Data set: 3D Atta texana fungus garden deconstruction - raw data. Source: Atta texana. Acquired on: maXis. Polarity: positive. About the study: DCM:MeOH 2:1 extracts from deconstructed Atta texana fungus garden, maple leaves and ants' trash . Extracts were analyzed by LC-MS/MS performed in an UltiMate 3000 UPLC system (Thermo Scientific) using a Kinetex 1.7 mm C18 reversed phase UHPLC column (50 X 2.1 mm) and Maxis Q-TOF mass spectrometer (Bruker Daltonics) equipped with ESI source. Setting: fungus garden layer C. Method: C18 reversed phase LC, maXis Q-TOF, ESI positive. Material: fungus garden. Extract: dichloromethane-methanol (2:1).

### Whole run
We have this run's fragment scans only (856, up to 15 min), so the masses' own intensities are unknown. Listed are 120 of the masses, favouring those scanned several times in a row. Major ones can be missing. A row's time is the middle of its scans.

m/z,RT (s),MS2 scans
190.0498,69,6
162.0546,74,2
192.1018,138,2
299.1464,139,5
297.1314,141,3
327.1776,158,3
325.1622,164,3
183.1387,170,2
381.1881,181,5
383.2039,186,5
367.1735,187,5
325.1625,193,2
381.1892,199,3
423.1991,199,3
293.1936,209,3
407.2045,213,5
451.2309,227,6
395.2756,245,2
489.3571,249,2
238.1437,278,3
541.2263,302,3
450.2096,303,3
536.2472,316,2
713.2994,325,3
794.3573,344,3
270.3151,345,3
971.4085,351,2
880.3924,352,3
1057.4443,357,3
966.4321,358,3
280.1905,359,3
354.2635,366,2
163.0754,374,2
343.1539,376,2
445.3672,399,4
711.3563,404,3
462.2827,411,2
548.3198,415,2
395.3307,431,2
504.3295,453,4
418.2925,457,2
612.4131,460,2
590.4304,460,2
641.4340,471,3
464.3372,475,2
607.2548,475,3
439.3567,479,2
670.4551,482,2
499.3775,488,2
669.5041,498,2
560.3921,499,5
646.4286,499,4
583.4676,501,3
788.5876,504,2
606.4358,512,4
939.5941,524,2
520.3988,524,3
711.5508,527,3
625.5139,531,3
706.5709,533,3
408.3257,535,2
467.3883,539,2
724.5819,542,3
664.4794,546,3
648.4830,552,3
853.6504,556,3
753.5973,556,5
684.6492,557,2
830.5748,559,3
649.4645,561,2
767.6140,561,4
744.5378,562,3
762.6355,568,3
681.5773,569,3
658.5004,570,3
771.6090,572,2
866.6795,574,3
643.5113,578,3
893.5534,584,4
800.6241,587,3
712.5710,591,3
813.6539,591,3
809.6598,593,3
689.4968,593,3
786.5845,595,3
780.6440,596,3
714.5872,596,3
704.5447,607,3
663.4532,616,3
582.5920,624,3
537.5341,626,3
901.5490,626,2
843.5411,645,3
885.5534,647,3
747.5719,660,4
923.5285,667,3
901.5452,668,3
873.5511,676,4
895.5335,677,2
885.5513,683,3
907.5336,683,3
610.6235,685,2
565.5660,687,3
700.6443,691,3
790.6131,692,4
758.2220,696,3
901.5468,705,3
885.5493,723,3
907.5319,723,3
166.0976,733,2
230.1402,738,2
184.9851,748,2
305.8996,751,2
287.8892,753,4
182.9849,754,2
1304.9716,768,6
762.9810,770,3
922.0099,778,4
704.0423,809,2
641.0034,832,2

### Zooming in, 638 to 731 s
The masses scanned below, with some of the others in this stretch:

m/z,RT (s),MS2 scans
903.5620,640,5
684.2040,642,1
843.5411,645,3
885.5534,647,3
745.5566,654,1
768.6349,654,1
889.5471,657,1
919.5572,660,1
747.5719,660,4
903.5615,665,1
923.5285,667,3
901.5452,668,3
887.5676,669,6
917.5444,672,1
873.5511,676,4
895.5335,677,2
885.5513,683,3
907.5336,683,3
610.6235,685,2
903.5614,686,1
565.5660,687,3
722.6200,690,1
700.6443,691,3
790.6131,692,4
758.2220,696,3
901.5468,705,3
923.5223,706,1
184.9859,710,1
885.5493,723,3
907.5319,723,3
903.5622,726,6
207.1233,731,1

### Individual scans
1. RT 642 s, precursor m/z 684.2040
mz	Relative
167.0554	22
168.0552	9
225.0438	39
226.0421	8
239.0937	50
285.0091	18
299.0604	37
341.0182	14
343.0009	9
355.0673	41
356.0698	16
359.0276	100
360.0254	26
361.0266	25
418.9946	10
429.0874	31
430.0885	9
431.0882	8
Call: Likely siloxane background ion. (p = 0.95)

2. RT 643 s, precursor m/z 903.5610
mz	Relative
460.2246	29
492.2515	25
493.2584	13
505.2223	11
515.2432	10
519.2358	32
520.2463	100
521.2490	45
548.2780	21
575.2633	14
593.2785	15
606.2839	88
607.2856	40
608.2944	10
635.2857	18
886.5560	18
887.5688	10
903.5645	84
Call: Ion C55H75N4O7+, likely [M+H]+ of C55H74N4O7; structure open. A better scan would help confirm this. (p = 0.75).
Peak assignments: 903.5645 C55H75N4O7+ (precursor); 886.5560 C55H74N4O6+•; 635.2857 C37H39N4O6+; 606.2839 C38H40NO6+; 593.2785 C37H39NO6+•; 575.2633 C35H35N4O4+; 548.2780 C36H38NO4+; 519.2358 C31H35O7+

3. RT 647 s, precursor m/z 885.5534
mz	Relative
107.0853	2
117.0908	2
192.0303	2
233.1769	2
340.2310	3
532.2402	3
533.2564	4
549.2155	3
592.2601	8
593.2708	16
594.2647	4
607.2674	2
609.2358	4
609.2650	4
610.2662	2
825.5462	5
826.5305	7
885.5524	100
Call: Best ion formula, uncertain: C55H73N4O6+.

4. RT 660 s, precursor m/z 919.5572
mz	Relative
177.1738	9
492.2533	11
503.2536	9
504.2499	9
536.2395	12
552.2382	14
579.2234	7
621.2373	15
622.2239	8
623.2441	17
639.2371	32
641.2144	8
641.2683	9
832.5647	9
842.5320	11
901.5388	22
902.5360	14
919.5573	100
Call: Ion C55H75N4O8+, likely [M+H]+ of C55H74N4O8; structure open. A better scan would help confirm this. (p = 0.74).
Possible structures for C55H74N4O8 [M+H]+ (probability): C=CC1=C(C)C2=NC1=CC1=NC(=C(CC)C1=CO)C=C1N=C(C(C(=O)O)=C1C)C(C(O)(O)C(C)=O)=C1NC(=C2)C(C)C1CCC(=O)OCC=C(C)CCCC(C)CCCC(C)CCCC(C)C 0.22; CCc1c(C=O)c2cc3[nH]c(cc4nc(c5c6nc(cc1[nH]2)C(C)=C6C(=O)C5C(=O)OC)C(CCC(=O)OCC=C(C)CCCC(C)CCCC(C)CCCC(C)C)C4C)c(C)c3C(O)CO (in silico) 0.03; other 0.75
Peak assignments: 919.5573 C55H75N4O8+ (precursor); 832.5647 C53H74N3O5+ loss of C2HNO3; 621.2373 C37H35NO8+•; 579.2234 C33H31N4O6+; 552.2382 C34H34NO6+; 536.2395 C29H34N3O7+; 504.2499 C29H34N3O5+; 503.2536 C30H35N2O5+; 492.2533 C33H34NO3+

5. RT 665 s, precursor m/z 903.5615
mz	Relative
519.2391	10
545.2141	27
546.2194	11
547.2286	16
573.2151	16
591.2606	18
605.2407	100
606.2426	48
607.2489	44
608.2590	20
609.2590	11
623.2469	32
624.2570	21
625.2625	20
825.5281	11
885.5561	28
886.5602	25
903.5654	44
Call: Best ion formula, uncertain: C55H75N4O7+. (p = 0.51).
Possible structures for C55H74N4O7 [M+H]+ (probability): C=Cc1c(C)c2cc3nc(c4c5[nH]c(cc6nc(cc1[nH]2)C(C=O)=C6CC)c(C)c5C(=O)C4(O)C(=O)OC)C(CCC(=O)OCCC(C)CCCC(C)CCCC(C)CCCC(C)C)C3C (in silico) 0.10; other 0.90
Peak assignments: 903.5654 C55H75N4O7+ (precursor); 886.5602 C55H74N4O6+•; 885.5561 C55H73N4O6+ loss of H2O; 625.2625 C35H37N4O7+; 624.2570 C35H36N4O7+•; 623.2469 C35H35N4O7+; 609.2590 C36H37N2O7+; 605.2407 C35H33N4O6+; 591.2606 C35H35N4O5+; 573.2151 C36H31NO6+•; 547.2286 C30H33N3O7+•; 545.2141 C30H31N3O7+•

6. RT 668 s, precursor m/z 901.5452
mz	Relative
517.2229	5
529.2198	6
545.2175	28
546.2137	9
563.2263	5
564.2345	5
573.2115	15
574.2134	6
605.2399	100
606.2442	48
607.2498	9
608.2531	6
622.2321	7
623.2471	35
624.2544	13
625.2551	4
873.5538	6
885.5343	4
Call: [M+H]+ of C55H72N4O7; a weak lead is C=Cc1c(C)c2cc3nc(c4c5[nH]c(cc6nc(cc1[nH]2)C(C=O)=C6CC)c(C)c5C(=O)C4(O)C(=O)OC)C(CCC(=O)OCC=C(C)CCCC(C)CCCC(C)CCCC(C)C)C3C or something close to it. (p = 0.51). Class: Tetrapyrroles and derivatives.
Peak assignments: 873.5538 C54H73N4O6+ loss of CO; 624.2544 C35H36N4O7+•; 623.2471 C35H35N4O7+; 605.2399 C35H33N4O6+; 573.2115 C34H29N4O5+; 563.2263 C33H31N4O5+; 545.2175 C33H29N4O4+; 529.2198 C32H33O7+

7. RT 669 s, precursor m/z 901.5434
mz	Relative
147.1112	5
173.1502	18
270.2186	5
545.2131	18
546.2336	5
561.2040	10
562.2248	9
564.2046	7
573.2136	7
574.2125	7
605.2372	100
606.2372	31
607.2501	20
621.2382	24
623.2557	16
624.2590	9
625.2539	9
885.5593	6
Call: Ion C55H73N4O7+, likely [M+H]+ of C55H72N4O7; structure open. (p = 0.82). Class: Tetrapyrroles and derivatives. A better scan would help confirm this.
Possible structures for C55H72N4O7 [M+H]+ (probability): C=Cc1c(C)c2cc3nc(c4c5[nH]c(cc6nc(cc1[nH]2)C(C=O)=C6CC)c(C)c5C(=O)C4(O)C(=O)OC)C(CCC(=O)OCC=C(C)CCCC(C)CCCC(C)CCCC(C)C)C3C 0.20; other 0.80
Peak assignments: 606.2372 C36H34N2O7+•; 605.2372 C35H33N4O6+; 573.2136 C34H29N4O5+; 562.2248 C35H32NO6+; 561.2040 C34H29N2O6+; 545.2131 C30H31N3O7+•

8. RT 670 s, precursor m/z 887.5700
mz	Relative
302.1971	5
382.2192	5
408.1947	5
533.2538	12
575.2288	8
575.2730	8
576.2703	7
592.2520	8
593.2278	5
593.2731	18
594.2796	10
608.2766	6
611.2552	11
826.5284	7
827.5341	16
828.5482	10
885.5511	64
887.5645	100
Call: Best ion formula, uncertain: C55H75N4O6+. A better scan would help confirm this.

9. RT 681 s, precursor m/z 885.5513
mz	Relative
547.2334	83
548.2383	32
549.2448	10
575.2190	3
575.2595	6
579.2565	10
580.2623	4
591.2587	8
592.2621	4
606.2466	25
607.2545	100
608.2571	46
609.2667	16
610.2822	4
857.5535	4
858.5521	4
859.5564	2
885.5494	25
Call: Ion C55H73N4O6+, likely [M+H]+ of C55H72N4O6; structure open. (p = 0.90). Class: Tetrapyrroles and derivatives.
Peak assignments: 885.5494 C55H73N4O6+ (precursor); 607.2545 C35H35N4O6+; 606.2466 C35H34N4O6+•; 591.2587 C35H35N4O5+; 547.2334 C33H31N4O4+

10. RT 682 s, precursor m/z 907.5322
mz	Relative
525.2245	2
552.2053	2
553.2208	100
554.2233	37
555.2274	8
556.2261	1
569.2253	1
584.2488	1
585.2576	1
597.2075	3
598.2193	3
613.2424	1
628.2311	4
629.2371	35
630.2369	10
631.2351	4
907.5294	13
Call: Comes out with scan 9, and together they fit one molecule, C55H72N4O6, as [M+H]+ there and [M+Na]+ here. That would make the ion C55H72N4NaO6+.
Possible structures for C55H72N4O6 [M+Na]+ (probability): Pheophytin-b, C=Cc1c(C)c2cc3nc(c4c5[nH]c(cc6nc(cc1[nH]2)C(C=O)=C6CC)c(C)c5C(=O)C4C(=O)OC)C(CCC(=O)OCC=C(C)CCCC(C)CCCC(C)CCCC(C)C)C3C 0.13; other 0.87

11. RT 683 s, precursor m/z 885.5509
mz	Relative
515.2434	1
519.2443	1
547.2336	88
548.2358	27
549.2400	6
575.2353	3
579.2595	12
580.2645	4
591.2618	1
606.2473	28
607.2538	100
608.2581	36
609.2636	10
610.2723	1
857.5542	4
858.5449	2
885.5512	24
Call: Ion C55H73N4O6+, likely [M+H]+ of C55H72N4O6; structure open. (p = 0.90). Class: Tetrapyrroles and derivatives.
Peak assignments: 885.5512 C55H73N4O6+ (precursor); 857.5542 C54H73N4O5+ loss of CO; 607.2538 C35H35N4O6+; 606.2473 C35H34N4O6+•; 579.2595 C34H35N4O5+; 547.2336 C33H31N4O4+

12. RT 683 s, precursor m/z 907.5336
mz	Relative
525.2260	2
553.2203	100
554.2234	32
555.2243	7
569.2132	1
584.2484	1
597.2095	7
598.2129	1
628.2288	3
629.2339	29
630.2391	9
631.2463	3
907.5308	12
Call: Comes out with scan 9, and the two masses fit one molecule, C55H72N4O6, as [M+H]+ there and [M+Na]+ here. So this ion is probably C55H72N4NaO6+.
Possible structures for C55H72N4O6 [M+Na]+ (probability): Pheophytin-b, C=Cc1c(C)c2cc3nc(c4c5[nH]c(cc6nc(cc1[nH]2)C(C=O)=C6CC)c(C)c5C(=O)C4C(=O)OC)C(CCC(=O)OCC=C(C)CCCC(C)CCCC(C)CCCC(C)C)C3C 0.13; other 0.87
Peak assignments: 907.5308 C55H72N4NaO6+ (precursor); 629.2339 C35H34N4NaO6+; 597.2095 C34H30N4NaO5+

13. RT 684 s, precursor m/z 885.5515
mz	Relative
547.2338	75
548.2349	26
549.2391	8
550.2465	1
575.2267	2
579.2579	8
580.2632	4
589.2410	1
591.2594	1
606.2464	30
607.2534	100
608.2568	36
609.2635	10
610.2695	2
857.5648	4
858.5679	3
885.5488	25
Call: Ion C55H73N4O6+, likely [M+H]+ of C55H72N4O6; structure open. (p = 0.90). Class: Tetrapyrroles and derivatives.
Peak assignments: 885.5488 C55H73N4O6+ (precursor); 607.2534 C35H35N4O6+; 606.2464 C35H34N4O6+•; 579.2579 C34H35N4O5+; 547.2338 C33H31N4O4+

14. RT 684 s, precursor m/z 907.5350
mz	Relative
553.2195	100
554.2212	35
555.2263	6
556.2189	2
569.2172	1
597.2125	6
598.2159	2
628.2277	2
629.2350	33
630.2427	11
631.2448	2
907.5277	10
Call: Comes out with scan 9, and the two masses fit one molecule, C55H72N4O6, as [M+H]+ there and [M+Na]+ here. So this ion is probably C55H72N4NaO6+.
Possible structures for C55H72N4O6 [M+Na]+ (probability): Pheophytin-b, C=Cc1c(C)c2cc3nc(c4c5[nH]c(cc6nc(cc1[nH]2)C(C=O)=C6CC)c(C)c5C(=O)C4C(=O)OC)C(CCC(=O)OCC=C(C)CCCC(C)CCCC(C)CCCC(C)C)C3C 0.13; other 0.87
Peak assignments: 907.5277 C55H72N4NaO6+ (precursor); 630.2427 C35H35N4NaO6+•; 629.2350 C35H34N4NaO6+; 597.2125 C34H30N4NaO5+; 553.2195 C33H30N4NaO3+

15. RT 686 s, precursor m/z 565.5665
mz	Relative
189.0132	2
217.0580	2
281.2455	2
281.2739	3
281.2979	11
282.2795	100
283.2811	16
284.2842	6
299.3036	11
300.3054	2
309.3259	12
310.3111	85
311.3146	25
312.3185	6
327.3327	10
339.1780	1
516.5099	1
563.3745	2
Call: [M+H]+ of C36H72N2O2; probably N-[2-(hexadecanoylamino)ethyl]octadecanamide, CCCCCCCCCCCCCCCCCC(=O)NCCNC(=O)CCCCCCCCCCCCCCC or a near isomer. (p = 0.74). Class: Fatty Acyls. A better scan would help confirm this.
Peak assignments: 310.3111 C20H40NO+; 309.3259 C20H41N2+; 282.2795 C18H36NO+

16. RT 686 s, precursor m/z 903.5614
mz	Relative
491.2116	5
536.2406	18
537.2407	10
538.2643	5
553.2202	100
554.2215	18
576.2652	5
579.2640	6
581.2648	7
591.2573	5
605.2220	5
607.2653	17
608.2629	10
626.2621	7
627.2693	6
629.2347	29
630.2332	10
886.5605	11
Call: Best ion formula, uncertain: C55H75N4O7+. (p = 0.71). Class: Tetrapyrroles and derivatives. A better scan would help confirm this.
Peak assignments: 886.5605 C55H74N4O6+•; 608.2629 C37H38NO7+; 607.2653 C38H39O7+; 591.2573 C35H35N4O5+; 581.2648 C35H37N2O6+; 553.2202 C34H33O7+; 537.2407 C33H33N2O5+; 491.2116 C35H27N2O+

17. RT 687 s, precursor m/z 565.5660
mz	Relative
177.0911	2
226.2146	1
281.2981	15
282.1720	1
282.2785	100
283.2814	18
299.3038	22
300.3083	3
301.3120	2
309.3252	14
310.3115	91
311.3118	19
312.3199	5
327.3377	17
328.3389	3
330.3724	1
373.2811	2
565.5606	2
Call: [M+H]+ of C36H72N2O2; probably N-[2-(hexadecanoylamino)ethyl]octadecanamide, CCCCCCCCCCCCCCCCCC(=O)NCCNC(=O)CCCCCCCCCCCCCCC or a near isomer. (p = 0.73). Class: Fatty Acyls.
Peak assignments: 565.5606 C36H73N2O2+ (precursor); 327.3377 C20H43N2O+; 310.3115 C20H40NO+; 309.3252 C20H41N2+; 282.2785 C18H36NO+

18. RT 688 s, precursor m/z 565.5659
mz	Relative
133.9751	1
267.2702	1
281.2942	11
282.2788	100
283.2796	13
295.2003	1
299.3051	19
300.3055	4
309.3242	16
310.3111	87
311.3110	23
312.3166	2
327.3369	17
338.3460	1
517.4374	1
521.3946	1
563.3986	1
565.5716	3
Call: [M+H]+ of C36H72N2O2; probably N-[2-(hexadecanoylamino)ethyl]octadecanamide, CCCCCCCCCCCCCCCCCC(=O)NCCNC(=O)CCCCCCCCCCCCCCC or a near isomer. (p = 0.73). Class: Fatty Acyls.
Peak assignments: 565.5716 C36H73N2O2+ (precursor); 327.3369 C20H43N2O+; 310.3111 C20H40NO+; 299.3051 C18H39N2O+; 282.2788 C18H36NO+; 281.2942 C18H37N2+

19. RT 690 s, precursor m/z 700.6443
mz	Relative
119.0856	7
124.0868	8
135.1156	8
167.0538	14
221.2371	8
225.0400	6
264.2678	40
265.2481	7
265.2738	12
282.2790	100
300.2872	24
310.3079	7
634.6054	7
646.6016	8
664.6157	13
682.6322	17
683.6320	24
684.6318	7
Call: Ion C42H86NO6+, likely [M+H]+ of C42H85NO6; structure open. (p = 0.81). Class: Sphingolipids.
Peak assignments: 682.6322 C42H84NO5+ loss of H2O; 282.2790 C18H36NO+; 264.2678 C18H34N+; 119.0856 C9H11+

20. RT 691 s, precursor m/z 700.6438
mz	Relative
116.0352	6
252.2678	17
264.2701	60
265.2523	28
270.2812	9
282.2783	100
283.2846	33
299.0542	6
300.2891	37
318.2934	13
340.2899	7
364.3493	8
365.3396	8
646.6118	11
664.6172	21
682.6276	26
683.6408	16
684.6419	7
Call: Ion C42H86NO6+, likely [M+H]+ of C42H85NO6; structure open. (p = 0.96). Class: Sphingolipids.
Peak assignments: 646.6118 C42H80NO3+ loss of 3 H2O; 365.3396 C24H45O2+; 300.2891 C18H38NO2+; 282.2783 C18H36NO+; 265.2523 C18H33O+; 252.2678 C17H34N+

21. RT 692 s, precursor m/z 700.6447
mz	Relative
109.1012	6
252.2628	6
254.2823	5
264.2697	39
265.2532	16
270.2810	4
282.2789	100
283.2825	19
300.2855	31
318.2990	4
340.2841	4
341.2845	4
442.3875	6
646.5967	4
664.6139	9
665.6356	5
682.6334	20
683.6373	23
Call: Ion C42H86NO6+, likely [M+H]+ of C42H85NO6; structure open. (p = 0.95). Class: Sphingolipids.
Peak assignments: 682.6334 C42H84NO5+ loss of H2O; 646.5967 C38H80NO6+ loss of C4H6; 442.3875 C26H52NO4+; 340.2841 C20H38NO3+; 318.2990 C18H40NO3+; 282.2789 C18H36NO+; 265.2532 C18H33O+; 264.2697 C18H34N+; 109.1012 C8H13+

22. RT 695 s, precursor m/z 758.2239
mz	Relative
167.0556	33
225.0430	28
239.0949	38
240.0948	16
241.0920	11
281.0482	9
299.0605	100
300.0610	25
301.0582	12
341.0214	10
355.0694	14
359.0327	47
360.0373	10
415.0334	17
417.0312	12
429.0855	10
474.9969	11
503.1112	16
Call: Likely siloxane background ion. (p = 0.95)

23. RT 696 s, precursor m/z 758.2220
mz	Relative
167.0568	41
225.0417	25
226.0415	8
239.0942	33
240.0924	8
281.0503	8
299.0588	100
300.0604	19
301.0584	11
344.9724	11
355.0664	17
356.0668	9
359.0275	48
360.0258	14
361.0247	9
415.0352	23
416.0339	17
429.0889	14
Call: Likely siloxane background ion. (p = 0.95)

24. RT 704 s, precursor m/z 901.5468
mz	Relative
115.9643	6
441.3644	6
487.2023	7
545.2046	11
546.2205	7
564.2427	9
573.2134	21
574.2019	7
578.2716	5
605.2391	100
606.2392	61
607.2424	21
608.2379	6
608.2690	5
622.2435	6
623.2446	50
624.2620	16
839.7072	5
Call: Ion C55H73N4O7+, likely [M+H]+ of C55H72N4O7; structure open.

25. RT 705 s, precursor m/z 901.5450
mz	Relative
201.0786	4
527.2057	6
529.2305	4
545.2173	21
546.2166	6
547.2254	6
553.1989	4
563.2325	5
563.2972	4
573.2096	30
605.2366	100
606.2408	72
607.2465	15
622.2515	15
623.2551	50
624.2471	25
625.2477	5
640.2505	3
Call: [M+H]+ of C55H72N4O7; a weak lead is C=Cc1c(C)c2cc3nc(c4c5[nH]c(cc6nc(cc1[nH]2)C(C=O)=C6CC)c(C)c5C(=O)C4(O)C(=O)OC)C(CCC(=O)OCC=C(C)CCCC(C)CCCC(C)CCCC(C)C)C3C or something close to it.

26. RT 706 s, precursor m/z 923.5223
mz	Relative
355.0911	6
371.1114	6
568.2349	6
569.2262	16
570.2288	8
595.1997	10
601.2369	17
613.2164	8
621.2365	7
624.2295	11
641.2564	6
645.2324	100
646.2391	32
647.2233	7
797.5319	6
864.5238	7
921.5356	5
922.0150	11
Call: Best ion formula, uncertain: C55H72N4NaO7+. A better scan would help confirm this. (p = 0.72).
Peak assignments: 864.5238 C54H71N3NaO5+ loss of CHNO2; 613.2164 C37H34NaO7+; 570.2288 C37H32NO5+

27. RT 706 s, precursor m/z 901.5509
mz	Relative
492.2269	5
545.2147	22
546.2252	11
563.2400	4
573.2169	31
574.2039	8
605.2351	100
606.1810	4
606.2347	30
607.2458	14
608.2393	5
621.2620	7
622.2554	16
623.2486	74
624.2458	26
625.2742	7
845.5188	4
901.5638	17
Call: Best ion formula, uncertain: C55H73N4O7+. (p = 0.82). Class: Tetrapyrroles and derivatives.
Peak assignments: 845.5188 C52H69N4O6+ loss of C3H4O; 623.2486 C35H35N4O7+; 622.2554 C36H36N3O7+; 621.2620 C37H37N2O7+; 607.2458 C36H35N2O7+; 606.2347 C36H34N2O7+•; 573.2169 C36H31NO6+•; 563.2400 C36H35O6+; 545.2147 C30H31N3O7+•; 492.2269 C31H30N3O3+

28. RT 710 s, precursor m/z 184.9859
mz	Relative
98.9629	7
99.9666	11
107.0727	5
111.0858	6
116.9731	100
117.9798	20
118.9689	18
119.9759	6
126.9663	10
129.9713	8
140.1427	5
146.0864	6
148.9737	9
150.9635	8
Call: Likely inorganic or metal-containing ion. (p = 0.80)

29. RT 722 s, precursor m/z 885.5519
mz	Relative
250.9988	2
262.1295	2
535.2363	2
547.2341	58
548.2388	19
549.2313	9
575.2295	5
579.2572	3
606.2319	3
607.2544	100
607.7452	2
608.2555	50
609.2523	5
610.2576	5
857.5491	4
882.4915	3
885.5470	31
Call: Ion C55H73N4O6+, likely [M+H]+ of C55H72N4O6; structure open. (p = 0.88). Class: Tetrapyrroles and derivatives.
Peak assignments: 885.5470 C55H73N4O6+ (precursor); 607.2544 C35H35N4O6+; 575.2295 C34H31N4O5+; 547.2341 C33H31N4O4+

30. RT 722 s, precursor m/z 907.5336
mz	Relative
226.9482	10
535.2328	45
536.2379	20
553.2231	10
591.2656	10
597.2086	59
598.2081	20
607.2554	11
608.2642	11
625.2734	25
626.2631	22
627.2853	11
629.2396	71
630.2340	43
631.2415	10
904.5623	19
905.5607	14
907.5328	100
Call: Comes out with scan 29, and together they fit one molecule, C55H72N4O6, as [M+H]+ there and [M+Na]+ here. The ion is then C55H72N4NaO6+.
Possible structures for C55H72N4O6 [M+Na]+ (probability): C=CC1=C(C)C2=NC1=CC1=NC(=C(CC)C1=CO)C=c1[nH]c3c(c1C)C(=O)C(C(=O)OC)C=3C1=NC(=C2)C(C)C1CCC(=O)OCC=C(C)CCCC(C)CCCC(C)CCCC(C)C 0.12; CCC1=C(C)C2=NC1=CC1=NC3=C(C4=NC(=CC5=NC(=C2)C(C(C)=O)=C5C)C(C)C4CCC(=O)OCC=C(C)CCCC(C)CCCC(C)CCCC(C)C)C(C(=O)OC)C(=O)C3=C1C (in silico) 0.05; C=CC1=C2C=C3N=C(C=c4[nH]c5c(c4C)C(=O)C(C(=O)OC)C=5C4=NC(=CC(=N2)C1=CO)C(C)C4CCC(=O)OCC=C(C)CCCC(C)CCCC(C)CCCC(C)C)C(CC)=C3C 0.05; other 0.78
Peak assignments: 907.5328 C55H72N4NaO6+ (precursor); 598.2081 C35H31N2NaO6+•; 597.2086 C34H30N4NaO5+

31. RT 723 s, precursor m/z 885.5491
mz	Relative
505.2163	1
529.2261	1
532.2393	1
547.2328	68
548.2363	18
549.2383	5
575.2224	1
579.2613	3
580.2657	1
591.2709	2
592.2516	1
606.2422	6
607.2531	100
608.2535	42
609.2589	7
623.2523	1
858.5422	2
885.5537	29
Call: Ion C55H73N4O6+, likely [M+H]+ of C55H72N4O6; structure open. (p = 0.90). Class: Tetrapyrroles and derivatives.
Peak assignments: 885.5537 C55H73N4O6+ (precursor); 607.2531 C35H35N4O6+; 547.2328 C33H31N4O4+

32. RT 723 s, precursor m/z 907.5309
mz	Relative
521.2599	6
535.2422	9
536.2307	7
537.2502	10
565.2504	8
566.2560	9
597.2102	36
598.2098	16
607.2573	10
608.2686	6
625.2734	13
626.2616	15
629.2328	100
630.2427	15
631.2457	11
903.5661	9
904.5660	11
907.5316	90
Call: Elutes with scan 29, and together they fit one molecule, C55H72N4O6, as [M+H]+ there and [M+Na]+ here. So this ion is probably C55H72N4NaO6+.

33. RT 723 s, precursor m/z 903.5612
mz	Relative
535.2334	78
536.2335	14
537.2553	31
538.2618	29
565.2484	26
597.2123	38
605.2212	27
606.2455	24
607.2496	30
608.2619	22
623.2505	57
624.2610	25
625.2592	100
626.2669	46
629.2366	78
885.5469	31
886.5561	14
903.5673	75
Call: Best ion formula, uncertain: C55H75N4O7+. A better scan would help confirm this.

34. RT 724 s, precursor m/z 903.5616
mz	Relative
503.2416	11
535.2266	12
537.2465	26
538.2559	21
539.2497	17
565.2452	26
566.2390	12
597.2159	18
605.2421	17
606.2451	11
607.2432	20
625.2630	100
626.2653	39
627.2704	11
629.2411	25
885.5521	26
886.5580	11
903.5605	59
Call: Ion C55H75N4O7+, likely [M+H]+ of C55H74N4O7; structure open. (p = 0.73). Class: Tetrapyrroles and derivatives. A better scan would help confirm this.
Possible structures for C55H74N4O7 [M+H]+ (probability): C=Cc1c(C)c2cc3nc(c4c5nc(cc6[nH]c(cc1[nH]2)c(C)c6CC)C(C)=C5C(=O)OC4(O)C(=O)OC)C(CCC(=O)OCC=C(C)CCCC(C)CCCC(C)CCCC(C)C)C3C 0.38; other 0.62
Peak assignments: 903.5605 C55H75N4O7+ (precursor); 885.5521 C55H73N4O6+ loss of H2O; 625.2630 C35H37N4O7+; 607.2432 C36H35N2O7+; 606.2451 C37H36NO7+; 605.2421 C35H33N4O6+; 566.2390 C34H34N2O6+•; 565.2452 C33H33N4O5+; 539.2497 C28H35N4O7+

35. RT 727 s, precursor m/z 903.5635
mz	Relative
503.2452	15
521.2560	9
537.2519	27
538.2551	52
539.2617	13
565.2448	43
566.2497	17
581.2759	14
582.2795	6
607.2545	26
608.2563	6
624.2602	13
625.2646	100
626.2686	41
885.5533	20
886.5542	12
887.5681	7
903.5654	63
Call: Ion C55H75N4O7+, likely [M+H]+ of C55H74N4O7; structure open. (p = 0.73). Class: Tetrapyrroles and derivatives. A better scan would help confirm this.
Possible structures for C55H74N4O7 [M+H]+ (probability): C=Cc1c(C)c2cc3nc(c4c5nc(cc6[nH]c(cc1[nH]2)c(C)c6CC)C(C)=C5C(=O)OC4(O)C(=O)OC)C(CCC(=O)OCC=C(C)CCCC(C)CCCC(C)CCCC(C)C)C3C 0.38; other 0.62
Peak assignments: 903.5654 C55H75N4O7+ (precursor); 885.5533 C55H73N4O6+ loss of H2O; 625.2646 C35H37N4O7+; 624.2602 C35H36N4O7+•; 607.2545 C35H35N4O6+; 581.2759 C34H37N4O5+; 565.2448 C33H33N4O5+; 539.2617 C29H37N3O7+•; 538.2551 C29H36N3O7+; 537.2519 C32H33N4O4+; 521.2560 C32H33N4O3+

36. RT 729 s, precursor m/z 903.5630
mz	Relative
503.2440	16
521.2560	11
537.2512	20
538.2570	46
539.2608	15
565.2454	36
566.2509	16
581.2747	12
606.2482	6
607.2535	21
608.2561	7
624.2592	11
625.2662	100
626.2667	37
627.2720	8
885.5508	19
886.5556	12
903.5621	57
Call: Best ion formula, uncertain: C55H75N4O7+. The call may need more than this one scan. (p = 0.54).
Peak assignments: 903.5621 C55H75N4O7+ (precursor); 886.5556 C55H74N4O6+•; 885.5508 C55H73N4O6+ loss of H2O; 625.2662 C35H37N4O7+; 624.2592 C35H36N4O7+•; 607.2535 C35H35N4O6+; 606.2482 C37H36NO7+; 581.2747 C34H37N4O5+; 565.2454 C33H33N4O5+; 537.2512 C32H33N4O4+; 521.2560 C32H33N4O3+

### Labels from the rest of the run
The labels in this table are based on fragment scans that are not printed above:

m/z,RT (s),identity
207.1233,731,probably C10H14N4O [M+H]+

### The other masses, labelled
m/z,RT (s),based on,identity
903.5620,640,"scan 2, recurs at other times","probably C55H74N4O7 [M+H]+ (perhaps background, or a peak's tail)"
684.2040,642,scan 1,probably a siloxane background ion
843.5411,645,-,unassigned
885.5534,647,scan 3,tentatively C55H73N4O6+
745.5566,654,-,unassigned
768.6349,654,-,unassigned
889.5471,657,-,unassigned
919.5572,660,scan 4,probably C55H74N4O8 [M+H]+
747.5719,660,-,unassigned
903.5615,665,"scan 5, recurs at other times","tentatively C55H75N4O7+ (perhaps background, or a peak's tail)"
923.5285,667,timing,probably [M+Na]+ of the molecule that gives 901.5452 (C55H72N4O7)
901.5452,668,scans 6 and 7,"tentatively C=Cc1c(C)c2cc3nc(c4c5[nH]c(cc6nc(cc1[nH]2)C(C=O)=C6CC)c(C)c5C(=O)C4(O)C(=O)OC)C(CCC(=O)OCC=C(C)CCCC(C)CCCC(C)CCCC(C)C)C3C or an isomer, C55H72N4O7 [M+H]+"
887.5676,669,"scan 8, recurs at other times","tentatively C55H75N4O6+ (perhaps background, or a peak's tail)"
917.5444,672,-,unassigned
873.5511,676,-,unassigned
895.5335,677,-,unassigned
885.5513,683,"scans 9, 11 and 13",probably C55H72N4O6 [M+H]+
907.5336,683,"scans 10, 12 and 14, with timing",probably [M+Na]+ of the molecule that gives 885.5513 (C55H72N4O6)
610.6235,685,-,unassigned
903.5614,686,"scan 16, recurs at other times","tentatively C55H75N4O7+ (perhaps background, or a peak's tail)"
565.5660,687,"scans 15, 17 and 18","likely N-[2-(hexadecanoylamino)ethyl]octadecanamide or an isomer, C36H72N2O2 [M+H]+, usually a lab contaminant"
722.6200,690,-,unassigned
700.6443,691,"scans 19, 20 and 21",probably C42H85NO6 [M+H]+
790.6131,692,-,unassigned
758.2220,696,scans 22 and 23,probably a siloxane background ion
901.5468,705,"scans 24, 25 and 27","tentatively C=Cc1c(C)c2cc3nc(c4c5[nH]c(cc6nc(cc1[nH]2)C(C=O)=C6CC)c(C)c5C(=O)C4(O)C(=O)OC)C(CCC(=O)OCC=C(C)CCCC(C)CCCC(C)CCCC(C)C)C3C or an isomer, C55H72N4O7 [M+H]+"
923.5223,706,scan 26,tentatively C55H72N4NaO7+
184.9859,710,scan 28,probably an inorganic or metal-containing ion
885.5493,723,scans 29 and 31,probably C55H72N4O6 [M+H]+
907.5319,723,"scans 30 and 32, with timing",probably [M+Na]+ of the molecule that gives 885.5493 (C55H72N4O6)
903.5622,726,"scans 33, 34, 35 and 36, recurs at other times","probably C55H74N4O7 [M+H]+ (perhaps background, or a peak's tail)"

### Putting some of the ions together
- At 668 s, 2 masses probably come from one molecule, tentatively C=Cc1c(C)c2cc3nc(c4c5[nH]c(cc6nc(cc1[nH]2)C(C=O)=C6CC)c(C)c5C(=O)C4(O)C(=O)OC)C(CCC(=O)OCC=C(C)CCCC(C)CCCC(C)CCCC(C)C)C3C or an isomer (C55H72N4O7): 901.5452 [M+H]+ and 923.5285 [M+Na]+.
- At 683 s, 2 masses probably come from one molecule, C55H72N4O6: 885.5513 [M+H]+ and 907.5336 [M+Na]+.
- At 723 s, 2 masses probably come from one molecule, C55H72N4O6: 885.5493 [M+H]+ and 907.5319 [M+Na]+.